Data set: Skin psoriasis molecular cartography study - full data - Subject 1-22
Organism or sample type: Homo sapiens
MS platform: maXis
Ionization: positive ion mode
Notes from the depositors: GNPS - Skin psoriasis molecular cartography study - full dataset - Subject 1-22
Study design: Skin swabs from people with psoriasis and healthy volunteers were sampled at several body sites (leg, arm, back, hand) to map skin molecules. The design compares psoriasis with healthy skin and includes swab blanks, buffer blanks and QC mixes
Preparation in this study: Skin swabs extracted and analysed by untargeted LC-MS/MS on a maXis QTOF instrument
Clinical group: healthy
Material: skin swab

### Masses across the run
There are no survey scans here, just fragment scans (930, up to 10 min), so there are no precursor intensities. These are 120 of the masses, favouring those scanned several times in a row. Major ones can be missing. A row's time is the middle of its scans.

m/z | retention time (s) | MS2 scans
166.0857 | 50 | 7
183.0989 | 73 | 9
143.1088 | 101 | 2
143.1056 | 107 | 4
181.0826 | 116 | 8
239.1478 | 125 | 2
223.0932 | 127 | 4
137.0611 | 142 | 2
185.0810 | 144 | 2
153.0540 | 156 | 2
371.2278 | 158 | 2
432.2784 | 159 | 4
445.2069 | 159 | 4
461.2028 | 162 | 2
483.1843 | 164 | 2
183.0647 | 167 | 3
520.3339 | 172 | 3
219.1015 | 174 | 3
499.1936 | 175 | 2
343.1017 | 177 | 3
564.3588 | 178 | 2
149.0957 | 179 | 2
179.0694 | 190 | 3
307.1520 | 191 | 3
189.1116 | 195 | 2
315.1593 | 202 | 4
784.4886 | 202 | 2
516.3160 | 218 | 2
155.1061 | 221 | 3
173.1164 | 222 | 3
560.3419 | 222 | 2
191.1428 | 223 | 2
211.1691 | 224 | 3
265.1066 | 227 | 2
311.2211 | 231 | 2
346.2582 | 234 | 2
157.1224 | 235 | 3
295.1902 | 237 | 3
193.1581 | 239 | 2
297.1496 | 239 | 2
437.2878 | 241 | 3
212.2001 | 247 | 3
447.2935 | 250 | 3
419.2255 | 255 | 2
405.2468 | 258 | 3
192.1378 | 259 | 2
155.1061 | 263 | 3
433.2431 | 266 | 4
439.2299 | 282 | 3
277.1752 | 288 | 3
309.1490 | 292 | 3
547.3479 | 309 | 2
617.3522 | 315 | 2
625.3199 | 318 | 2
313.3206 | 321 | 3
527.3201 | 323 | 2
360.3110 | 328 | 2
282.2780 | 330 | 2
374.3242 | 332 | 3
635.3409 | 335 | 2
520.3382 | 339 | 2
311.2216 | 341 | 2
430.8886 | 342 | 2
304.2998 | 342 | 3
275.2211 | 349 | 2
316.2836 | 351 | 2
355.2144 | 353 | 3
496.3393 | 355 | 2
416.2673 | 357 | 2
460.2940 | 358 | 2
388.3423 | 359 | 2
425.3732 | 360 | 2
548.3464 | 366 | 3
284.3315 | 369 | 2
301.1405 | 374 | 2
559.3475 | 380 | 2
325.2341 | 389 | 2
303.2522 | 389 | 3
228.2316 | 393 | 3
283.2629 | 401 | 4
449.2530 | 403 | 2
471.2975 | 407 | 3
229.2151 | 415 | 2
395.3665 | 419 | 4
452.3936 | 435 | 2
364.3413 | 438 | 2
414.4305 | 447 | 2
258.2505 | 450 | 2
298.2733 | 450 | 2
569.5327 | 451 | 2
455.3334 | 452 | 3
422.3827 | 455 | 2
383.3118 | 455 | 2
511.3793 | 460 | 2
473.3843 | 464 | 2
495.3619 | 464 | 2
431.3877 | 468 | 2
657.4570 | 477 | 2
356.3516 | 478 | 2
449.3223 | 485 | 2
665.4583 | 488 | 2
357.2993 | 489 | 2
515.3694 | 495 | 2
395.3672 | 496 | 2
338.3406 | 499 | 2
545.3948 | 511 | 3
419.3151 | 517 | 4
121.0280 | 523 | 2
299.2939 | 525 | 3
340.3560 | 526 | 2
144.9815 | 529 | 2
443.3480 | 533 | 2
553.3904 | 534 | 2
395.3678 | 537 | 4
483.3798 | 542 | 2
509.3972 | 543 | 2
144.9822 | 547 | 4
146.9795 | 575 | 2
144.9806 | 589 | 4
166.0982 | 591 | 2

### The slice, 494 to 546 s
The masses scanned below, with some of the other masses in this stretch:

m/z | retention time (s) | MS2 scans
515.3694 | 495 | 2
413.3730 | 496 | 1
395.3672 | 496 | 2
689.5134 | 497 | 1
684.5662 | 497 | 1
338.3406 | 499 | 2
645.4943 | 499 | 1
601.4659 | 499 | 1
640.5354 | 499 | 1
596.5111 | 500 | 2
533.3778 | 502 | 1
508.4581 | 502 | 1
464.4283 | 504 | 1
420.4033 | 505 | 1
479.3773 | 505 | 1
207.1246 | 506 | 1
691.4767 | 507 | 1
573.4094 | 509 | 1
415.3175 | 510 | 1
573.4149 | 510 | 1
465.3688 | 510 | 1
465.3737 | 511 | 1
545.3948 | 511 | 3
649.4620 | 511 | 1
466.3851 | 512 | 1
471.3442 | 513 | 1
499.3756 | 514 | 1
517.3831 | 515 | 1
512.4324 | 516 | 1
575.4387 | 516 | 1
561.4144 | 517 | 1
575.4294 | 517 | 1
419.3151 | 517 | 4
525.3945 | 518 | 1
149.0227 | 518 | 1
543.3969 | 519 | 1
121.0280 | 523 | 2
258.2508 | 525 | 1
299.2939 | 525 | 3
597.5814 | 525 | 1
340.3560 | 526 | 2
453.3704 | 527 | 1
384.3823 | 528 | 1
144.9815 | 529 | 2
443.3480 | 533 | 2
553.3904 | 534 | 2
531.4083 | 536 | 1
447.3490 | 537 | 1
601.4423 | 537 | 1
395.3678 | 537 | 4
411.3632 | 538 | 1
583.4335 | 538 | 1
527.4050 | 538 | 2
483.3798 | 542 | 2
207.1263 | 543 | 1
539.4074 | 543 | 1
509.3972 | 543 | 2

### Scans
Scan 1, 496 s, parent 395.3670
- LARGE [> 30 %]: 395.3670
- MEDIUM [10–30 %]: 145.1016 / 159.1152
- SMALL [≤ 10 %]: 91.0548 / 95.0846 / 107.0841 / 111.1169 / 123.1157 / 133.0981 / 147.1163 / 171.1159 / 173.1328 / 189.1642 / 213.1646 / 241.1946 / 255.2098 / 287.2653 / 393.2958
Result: The ion is C29H47+. Confidence 0.96.
Structure candidates, most likely first:
  0.11 CCC(C=CC(C)C1CCC2C3CC=C4CC=CCC4(C)C3CCC12C)C(C)C as [M+H]+
  0.04 CCC(CCC(C)C1CCC2C3CC=C4CC(O)CCC4(C)C3CC(O)C12C)C(C)C as [M+H-2H2O]+
  0.04 Ikshusterol, CCC(CCC(C)C1CCC2C3C(O)C=C4CC(O)CCC4(C)C3CCC12C)C(C)C as [M+H-2H2O]+
  0.81 other
Peak formulas, by exact mass:
  m/z 91.0548 C7H7+
  m/z 95.0846 C7H11+
  m/z 107.0841 C8H11+
  m/z 111.1169 C8H15+
  m/z 123.1157 C9H15+
  m/z 145.1016 C11H13+
  m/z 147.1163 C11H15+
  m/z 171.1159 C13H15+
  m/z 173.1328 C13H17+
  m/z 189.1642 C14H21+
  m/z 213.1646 C16H21+
  m/z 241.1946 C18H25+
  m/z 255.2098 C19H27+
  m/z 395.3670 precursor

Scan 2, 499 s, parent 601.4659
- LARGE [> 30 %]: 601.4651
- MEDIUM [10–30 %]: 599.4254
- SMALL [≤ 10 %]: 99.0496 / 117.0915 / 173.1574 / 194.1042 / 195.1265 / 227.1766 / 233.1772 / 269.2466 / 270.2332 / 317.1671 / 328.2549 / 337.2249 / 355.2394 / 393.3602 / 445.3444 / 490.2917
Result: Ion formula probably C32H66NaO8+. This ion alone may not settle the call.

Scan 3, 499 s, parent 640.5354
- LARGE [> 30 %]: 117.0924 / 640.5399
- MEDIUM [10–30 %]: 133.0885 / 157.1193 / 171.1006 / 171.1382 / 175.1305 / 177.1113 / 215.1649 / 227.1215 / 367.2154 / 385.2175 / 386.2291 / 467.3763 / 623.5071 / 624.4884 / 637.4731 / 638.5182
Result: Ion formula probably C34H74NO9+.

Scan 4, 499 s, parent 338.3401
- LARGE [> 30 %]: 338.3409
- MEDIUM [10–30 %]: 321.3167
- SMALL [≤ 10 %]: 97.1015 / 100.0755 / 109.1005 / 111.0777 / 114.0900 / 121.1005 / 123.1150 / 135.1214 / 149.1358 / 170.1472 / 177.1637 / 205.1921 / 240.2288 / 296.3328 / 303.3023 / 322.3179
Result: Probably FA 22:1 amide, C22H43NO, as [M+H]+. Confidence 0.75.
Peak formulas, by exact mass:
  m/z 97.1015 C7H13+
  m/z 100.0755 C5H10NO+
  m/z 109.1005 C8H13+
  m/z 114.0900 C6H12NO+
  m/z 121.1005 C9H13+
  m/z 177.1637 C13H21+
  m/z 296.3328 C20H42N+ (C2H2O lost)
  m/z 303.3023 C22H39+ (H2O + NH3 lost)
  m/z 321.3167 C22H41O+ (NH3 lost)
  m/z 338.3409 precursor

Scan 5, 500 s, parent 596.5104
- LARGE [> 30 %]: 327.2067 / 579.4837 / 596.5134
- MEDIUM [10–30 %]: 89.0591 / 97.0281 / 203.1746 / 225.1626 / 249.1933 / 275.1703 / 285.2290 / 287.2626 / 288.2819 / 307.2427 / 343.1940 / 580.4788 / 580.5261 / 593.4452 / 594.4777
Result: Ion formula probably C32H70NO8+. A better scan would help confirm this.

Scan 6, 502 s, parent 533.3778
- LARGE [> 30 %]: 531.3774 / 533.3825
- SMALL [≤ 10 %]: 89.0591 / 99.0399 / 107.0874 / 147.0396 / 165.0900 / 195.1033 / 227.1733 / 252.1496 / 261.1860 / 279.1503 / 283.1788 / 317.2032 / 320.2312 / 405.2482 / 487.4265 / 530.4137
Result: Fragments with one fitting formula: 89.0591 C4H9O2+.

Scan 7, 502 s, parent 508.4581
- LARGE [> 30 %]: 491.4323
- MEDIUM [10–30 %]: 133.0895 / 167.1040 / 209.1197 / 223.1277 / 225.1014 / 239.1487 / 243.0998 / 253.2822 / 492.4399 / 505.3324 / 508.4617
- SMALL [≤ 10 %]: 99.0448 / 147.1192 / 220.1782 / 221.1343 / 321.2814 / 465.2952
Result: Ion formula probably C28H62NO6+. A better scan would help confirm this. Confidence 0.73.
Peak formulas, by exact mass:
  m/z 99.0448 C5H7O2+
  m/z 239.1487 C10H23O6+
  m/z 491.4323 C28H59O6+ (NH3 lost)
  m/z 508.4617 precursor

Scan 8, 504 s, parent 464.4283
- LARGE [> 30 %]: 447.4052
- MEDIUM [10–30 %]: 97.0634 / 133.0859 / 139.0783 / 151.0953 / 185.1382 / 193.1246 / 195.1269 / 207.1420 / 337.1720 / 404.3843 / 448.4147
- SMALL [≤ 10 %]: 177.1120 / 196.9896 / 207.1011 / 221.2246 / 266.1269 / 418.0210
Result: Ion formula probably C26H58NO5+. Confidence 0.65.
Structure candidates for C26H54O5 [M+NH4]+, most likely first:
  0.38 2-[2-[2-(2-octadecoxyethoxy)ethoxy]ethoxy]ethanol, CCCCCCCCCCCCCCCCCCOCCOCCOCCOCCO
  0.62 other
Peak formulas, by exact mass:
  m/z 97.0634 C6H9O+
  m/z 151.0953 C6H15O4+
  m/z 221.2246 C16H29+
  m/z 447.4052 C26H55O5+ (NH3 lost)

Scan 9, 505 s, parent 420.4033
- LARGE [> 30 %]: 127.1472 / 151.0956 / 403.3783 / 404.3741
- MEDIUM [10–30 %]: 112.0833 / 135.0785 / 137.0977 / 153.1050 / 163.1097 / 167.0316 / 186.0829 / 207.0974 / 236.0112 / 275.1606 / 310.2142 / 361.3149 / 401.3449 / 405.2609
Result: Ion formula probably C24H54NO4+.

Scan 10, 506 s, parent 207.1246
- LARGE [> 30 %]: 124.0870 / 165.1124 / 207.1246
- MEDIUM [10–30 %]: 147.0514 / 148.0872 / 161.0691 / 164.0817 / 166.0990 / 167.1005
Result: Ion C10H15N4O+, likely [M+H]+ of C10H14N4O; structure open. Confidence 0.77.
Peak formulas, by exact mass:
  m/z 124.0870 C6H10N3+ (C4H5NO lost)
  m/z 148.0872 C8H10N3+ (C2H5NO lost)
  m/z 164.0817 C8H10N3O+ (C2H5N lost)
  m/z 165.1124 C8H13N4+ (C2H2O lost)
  m/z 207.1246 precursor

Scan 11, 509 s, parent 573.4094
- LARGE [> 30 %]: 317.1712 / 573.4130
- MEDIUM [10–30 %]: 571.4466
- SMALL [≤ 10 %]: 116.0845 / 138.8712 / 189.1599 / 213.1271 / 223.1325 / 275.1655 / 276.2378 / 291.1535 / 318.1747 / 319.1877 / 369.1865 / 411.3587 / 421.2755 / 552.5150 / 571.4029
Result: Ion C33H58NaO6+, likely [M+Na]+ of C33H58O6; structure open. A better scan would help confirm this. Confidence 0.79.
Peak formulas, by exact mass:
  m/z 213.1271 C15H17O+
  m/z 223.1325 C13H19O3+
  m/z 275.1655 C17H23O3+
  m/z 317.1712 C17H26NaO4+
  m/z 411.3587 C27H48NaO+
  m/z 573.4130 precursor

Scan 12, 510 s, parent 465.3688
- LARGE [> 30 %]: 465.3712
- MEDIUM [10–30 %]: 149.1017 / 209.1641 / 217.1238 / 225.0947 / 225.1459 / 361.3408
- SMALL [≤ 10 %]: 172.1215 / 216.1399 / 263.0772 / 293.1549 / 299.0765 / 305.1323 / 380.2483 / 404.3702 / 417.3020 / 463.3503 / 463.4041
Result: Ion formula probably C30H50NaO2+. This ion alone may not settle the call.

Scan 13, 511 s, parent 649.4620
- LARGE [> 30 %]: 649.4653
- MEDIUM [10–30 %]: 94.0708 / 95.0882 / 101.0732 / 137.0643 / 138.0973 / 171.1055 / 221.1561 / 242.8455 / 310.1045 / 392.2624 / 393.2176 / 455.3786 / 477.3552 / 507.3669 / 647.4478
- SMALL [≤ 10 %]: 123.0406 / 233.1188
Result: No confident match or formula.

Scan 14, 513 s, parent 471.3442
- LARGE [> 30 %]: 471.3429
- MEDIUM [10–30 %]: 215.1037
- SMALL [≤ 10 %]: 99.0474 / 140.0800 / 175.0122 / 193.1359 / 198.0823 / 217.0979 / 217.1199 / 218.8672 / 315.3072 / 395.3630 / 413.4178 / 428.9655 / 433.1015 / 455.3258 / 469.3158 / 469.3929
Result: Ion formula probably C28H48NaO4+.

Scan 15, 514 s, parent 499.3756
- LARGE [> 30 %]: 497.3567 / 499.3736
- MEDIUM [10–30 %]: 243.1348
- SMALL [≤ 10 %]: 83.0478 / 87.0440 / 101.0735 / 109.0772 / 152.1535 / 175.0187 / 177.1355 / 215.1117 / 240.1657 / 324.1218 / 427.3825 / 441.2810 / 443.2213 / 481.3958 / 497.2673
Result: Ion formula probably C30H52NaO4+.

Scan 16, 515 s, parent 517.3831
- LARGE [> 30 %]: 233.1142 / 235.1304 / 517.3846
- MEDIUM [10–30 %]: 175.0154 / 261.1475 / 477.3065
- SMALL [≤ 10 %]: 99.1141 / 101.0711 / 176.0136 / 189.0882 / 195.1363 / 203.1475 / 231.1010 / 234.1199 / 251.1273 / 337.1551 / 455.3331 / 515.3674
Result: Ion C30H54NaO5+, likely [M+Na]+ of C30H54O5; structure open. A better scan would help confirm this. Confidence 0.75.
Peak formulas, by exact mass:
  m/z 189.0882 C10H14NaO2+
  m/z 233.1142 C12H18NaO3+
  m/z 235.1304 C12H20NaO3+
  m/z 251.1273 C14H19O4+
  m/z 517.3846 precursor

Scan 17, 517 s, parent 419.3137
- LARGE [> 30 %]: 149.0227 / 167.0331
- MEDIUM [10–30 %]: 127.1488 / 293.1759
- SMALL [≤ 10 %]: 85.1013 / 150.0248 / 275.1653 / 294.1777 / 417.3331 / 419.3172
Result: Tentatively Diisononyl phthalate, CC(C)CCCCCCOC(=O)c1ccccc1C(=O)OCCCCCCC(C)C or a related isomer (C26H42O4, [M+H]+). Confidence 0.64. Class: Benzene and substituted derivatives.
Structure candidates for C26H42O4 [M+H]+, most likely first:
  0.44 Diisononyl phthalate, CC(C)CCCCCCOC(=O)c1ccccc1C(=O)OCCCCCCC(C)C
  0.06 Bis(3,5,5-trimethylhexyl) phthalate, CC(CCOC(=O)c1ccccc1C(=O)OCCC(C)CC(C)(C)C)CC(C)(C)C
  0.03 Di(2,6-dimethyl-4-heptyl) phthalate, CC(C)CC(CC(C)C)OC(=O)c1ccccc1C(=O)OC(CC(C)C)CC(C)C
  0.03 bis(4,6-dimethylheptyl) benzene-1,2-dicarboxylate, CC(C)CC(C)CCCOC(=O)c1ccccc1C(=O)OCCCC(C)CC(C)C
  0.44 other
Peak formulas, by exact mass:
  m/z 85.1013 C6H13+
  m/z 127.1488 C9H19+
  m/z 149.0227 C8H5O3+
  m/z 167.0331 C8H7O4+
  m/z 275.1653 C17H23O3+
  m/z 293.1759 C17H25O4+
  m/z 419.3172 precursor

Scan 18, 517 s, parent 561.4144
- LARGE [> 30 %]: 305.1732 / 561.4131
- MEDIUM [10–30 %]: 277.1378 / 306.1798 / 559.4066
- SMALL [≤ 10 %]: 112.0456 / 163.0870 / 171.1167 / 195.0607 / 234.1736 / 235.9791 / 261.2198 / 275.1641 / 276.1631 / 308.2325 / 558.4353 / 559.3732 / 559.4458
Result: Fragments with one fitting formula: 171.1167 C13H15+.

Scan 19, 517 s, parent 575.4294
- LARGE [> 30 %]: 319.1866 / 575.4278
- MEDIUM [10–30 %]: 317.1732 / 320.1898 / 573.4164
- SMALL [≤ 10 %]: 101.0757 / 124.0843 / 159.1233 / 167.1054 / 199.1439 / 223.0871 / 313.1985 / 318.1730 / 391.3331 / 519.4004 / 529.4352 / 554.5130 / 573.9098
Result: Ion formula probably C35H59O6+. Some main peaks are unassigned, so the spectrum may be mixed.

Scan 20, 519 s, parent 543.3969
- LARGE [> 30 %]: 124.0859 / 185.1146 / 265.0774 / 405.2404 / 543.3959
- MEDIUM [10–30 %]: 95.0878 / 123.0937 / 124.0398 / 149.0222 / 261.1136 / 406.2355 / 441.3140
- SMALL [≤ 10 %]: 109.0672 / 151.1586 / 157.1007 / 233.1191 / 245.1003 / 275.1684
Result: Fragments with one fitting formula: 157.1007 C12H13+, 124.0398 C6H6NO2+.

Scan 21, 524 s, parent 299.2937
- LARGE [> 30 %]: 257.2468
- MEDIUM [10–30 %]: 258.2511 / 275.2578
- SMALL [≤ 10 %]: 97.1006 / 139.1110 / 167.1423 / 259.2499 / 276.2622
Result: Tentatively Isopropyl palmitate, CCCCCCCCCCCCCCCC(=O)OC(C)C or a related isomer (C19H38O2, [M+H]+). Confidence 0.51.
Peak formulas, by exact mass:
  m/z 257.2468 C16H33O2+ (C3H6 lost)

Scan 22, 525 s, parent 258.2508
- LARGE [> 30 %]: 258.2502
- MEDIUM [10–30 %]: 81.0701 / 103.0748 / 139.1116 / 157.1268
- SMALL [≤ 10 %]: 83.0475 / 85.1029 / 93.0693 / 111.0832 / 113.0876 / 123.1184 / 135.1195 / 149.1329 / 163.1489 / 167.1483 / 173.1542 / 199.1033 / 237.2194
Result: Not annotated.

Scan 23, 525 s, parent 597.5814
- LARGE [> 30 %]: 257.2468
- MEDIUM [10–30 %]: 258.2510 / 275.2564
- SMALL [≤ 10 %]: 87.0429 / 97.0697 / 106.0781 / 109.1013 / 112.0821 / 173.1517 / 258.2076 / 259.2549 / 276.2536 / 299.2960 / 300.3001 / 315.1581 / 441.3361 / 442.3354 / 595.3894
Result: Elutes with scan 21, and the two masses fit one molecule, C19H38O2, as [M+H]+ there and [2M+H]+ here. The ion is then C38H77O4+.
Structure candidates for C19H38O2 [2M+H]+, most likely first:
  0.22 Isopropyl palmitate, CCCCCCCCCCCCCCCC(=O)OC(C)C
  0.78 other
Peak formulas, by exact mass:
  m/z 257.2468 C16H33O2+
  m/z 275.2564 C16H35O3+

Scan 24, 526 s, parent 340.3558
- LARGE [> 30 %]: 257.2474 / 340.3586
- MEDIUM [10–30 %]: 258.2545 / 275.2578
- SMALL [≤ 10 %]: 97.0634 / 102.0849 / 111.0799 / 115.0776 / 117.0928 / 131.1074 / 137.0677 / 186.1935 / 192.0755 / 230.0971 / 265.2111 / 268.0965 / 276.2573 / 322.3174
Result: Ion formula probably C22H46NO+. A better scan would help confirm this.

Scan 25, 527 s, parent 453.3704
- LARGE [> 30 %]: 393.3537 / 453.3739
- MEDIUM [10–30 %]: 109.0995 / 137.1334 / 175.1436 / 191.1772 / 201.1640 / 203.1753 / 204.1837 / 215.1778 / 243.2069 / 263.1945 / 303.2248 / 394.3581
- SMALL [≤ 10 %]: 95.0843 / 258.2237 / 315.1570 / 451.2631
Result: Ion formula probably C31H49O2+.

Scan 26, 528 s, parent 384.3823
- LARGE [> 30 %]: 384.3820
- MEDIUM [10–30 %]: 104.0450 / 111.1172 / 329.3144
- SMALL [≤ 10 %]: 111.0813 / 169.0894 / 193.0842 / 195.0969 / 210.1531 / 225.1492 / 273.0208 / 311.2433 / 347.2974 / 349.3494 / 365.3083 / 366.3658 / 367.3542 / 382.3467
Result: The ion is C24H50NO2+.

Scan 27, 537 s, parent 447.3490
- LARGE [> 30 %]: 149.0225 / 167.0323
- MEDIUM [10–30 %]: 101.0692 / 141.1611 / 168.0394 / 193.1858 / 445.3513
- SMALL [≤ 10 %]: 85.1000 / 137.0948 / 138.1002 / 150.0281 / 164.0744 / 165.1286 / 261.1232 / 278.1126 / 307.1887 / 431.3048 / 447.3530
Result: Ion formula probably C28H47O4+. A better scan would help confirm this. Confidence 0.82.
Peak formulas, by exact mass:
  m/z 85.1000 C6H13+
  m/z 137.0948 C9H13O+
  m/z 149.0225 C8H5O3+
  m/z 167.0323 C8H7O4+
  m/z 307.1887 C18H27O4+

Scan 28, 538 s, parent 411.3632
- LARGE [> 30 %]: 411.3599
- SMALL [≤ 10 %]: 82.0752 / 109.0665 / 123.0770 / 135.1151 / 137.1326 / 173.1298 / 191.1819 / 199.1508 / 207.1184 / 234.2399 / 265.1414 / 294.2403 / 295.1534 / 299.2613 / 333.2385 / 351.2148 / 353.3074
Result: Ion formula probably C29H47O+. A better scan would help confirm this.

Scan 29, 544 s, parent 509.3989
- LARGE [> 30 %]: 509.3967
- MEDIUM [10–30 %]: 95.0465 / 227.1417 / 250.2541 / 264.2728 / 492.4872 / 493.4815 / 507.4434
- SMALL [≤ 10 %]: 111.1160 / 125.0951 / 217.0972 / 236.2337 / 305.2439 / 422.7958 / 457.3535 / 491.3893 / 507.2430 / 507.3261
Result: Precursor loses H2O to 491.3893. Fragments with one fitting formula: 111.1160 C8H15+.

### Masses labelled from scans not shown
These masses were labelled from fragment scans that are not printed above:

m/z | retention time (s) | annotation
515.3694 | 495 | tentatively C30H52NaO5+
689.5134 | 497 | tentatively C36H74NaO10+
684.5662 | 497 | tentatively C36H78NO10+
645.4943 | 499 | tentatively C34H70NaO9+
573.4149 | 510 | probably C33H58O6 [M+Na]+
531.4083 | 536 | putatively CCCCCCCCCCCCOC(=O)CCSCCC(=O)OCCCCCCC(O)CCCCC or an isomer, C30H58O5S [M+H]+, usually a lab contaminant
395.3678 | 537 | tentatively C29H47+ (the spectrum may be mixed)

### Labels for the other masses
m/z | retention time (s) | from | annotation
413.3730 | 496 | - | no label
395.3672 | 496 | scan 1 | C29H47+
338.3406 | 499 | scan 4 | likely FA 22:1 amide, C22H43NO [M+H]+, usually a lab contaminant
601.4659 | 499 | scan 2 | tentatively C32H66NaO8+
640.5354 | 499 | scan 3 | tentatively C34H74NO9+
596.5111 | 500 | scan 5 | tentatively C32H70NO8+
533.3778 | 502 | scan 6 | no label
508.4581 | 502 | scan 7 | tentatively C28H62NO6+
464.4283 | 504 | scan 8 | tentatively C26H58NO5+
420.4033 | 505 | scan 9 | tentatively C24H54NO4+
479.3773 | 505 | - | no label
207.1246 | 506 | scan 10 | probably C10H14N4O [M+H]+
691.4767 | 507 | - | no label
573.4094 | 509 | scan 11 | probably C33H58O6 [M+Na]+
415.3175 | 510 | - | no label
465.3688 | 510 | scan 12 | tentatively C30H50NaO2+
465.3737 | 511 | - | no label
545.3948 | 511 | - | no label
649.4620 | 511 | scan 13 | no label
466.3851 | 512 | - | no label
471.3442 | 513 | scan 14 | tentatively C28H48NaO4+
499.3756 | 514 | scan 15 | tentatively C30H52NaO4+
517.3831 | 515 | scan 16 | probably C30H54O5 [M+Na]+
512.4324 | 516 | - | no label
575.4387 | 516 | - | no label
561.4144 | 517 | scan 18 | no label
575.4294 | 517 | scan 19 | tentatively C35H59O6+ (the spectrum may be mixed)
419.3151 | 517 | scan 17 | tentatively Diisononyl phthalate or an isomer, C26H42O4 [M+H]+, usually a lab contaminant
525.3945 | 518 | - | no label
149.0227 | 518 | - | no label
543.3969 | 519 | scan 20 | no label
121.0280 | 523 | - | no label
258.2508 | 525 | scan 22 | no label
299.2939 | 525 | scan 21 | tentatively Isopropyl palmitate or an isomer, C19H38O2 [M+H]+, usually a lab contaminant
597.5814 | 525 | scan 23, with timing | probably [2M+H]+ of the molecule that gives 299.2939 (tentatively Isopropyl palmitate or an isomer), usually a lab contaminant
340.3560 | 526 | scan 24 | tentatively C22H46NO+
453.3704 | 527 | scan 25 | tentatively C31H49O2+
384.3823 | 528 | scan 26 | probably C24H50NO2+
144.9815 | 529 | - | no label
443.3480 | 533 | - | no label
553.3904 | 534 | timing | probably [M+Na]+ of the molecule that gives 531.4083 (putatively CCCCCCCCCCCCOC(=O)CCSCCC(=O)OCCCCCCC(O)CCCCC or an isomer), usually a lab contaminant
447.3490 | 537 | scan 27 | tentatively C28H47O4+
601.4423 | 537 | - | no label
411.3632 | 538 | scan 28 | tentatively C29H47O+
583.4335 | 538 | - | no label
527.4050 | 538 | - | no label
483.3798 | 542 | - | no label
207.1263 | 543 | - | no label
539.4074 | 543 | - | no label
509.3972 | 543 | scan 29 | no label

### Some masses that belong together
- At 525 s, 2 masses probably come from one molecule, tentatively Isopropyl palmitate or an isomer (C19H38O2), usually a lab contaminant: 299.2939 [M+H]+ and 597.5814 [2M+H]+.
- At 536 s, 2 masses probably come from one molecule, putatively CCCCCCCCCCCCOC(=O)CCSCCC(=O)OCCCCCCC(O)CCCCC or an isomer (C30H58O5S), usually a lab contaminant: 531.4083 [M+H]+ and 553.3904 [M+Na]+.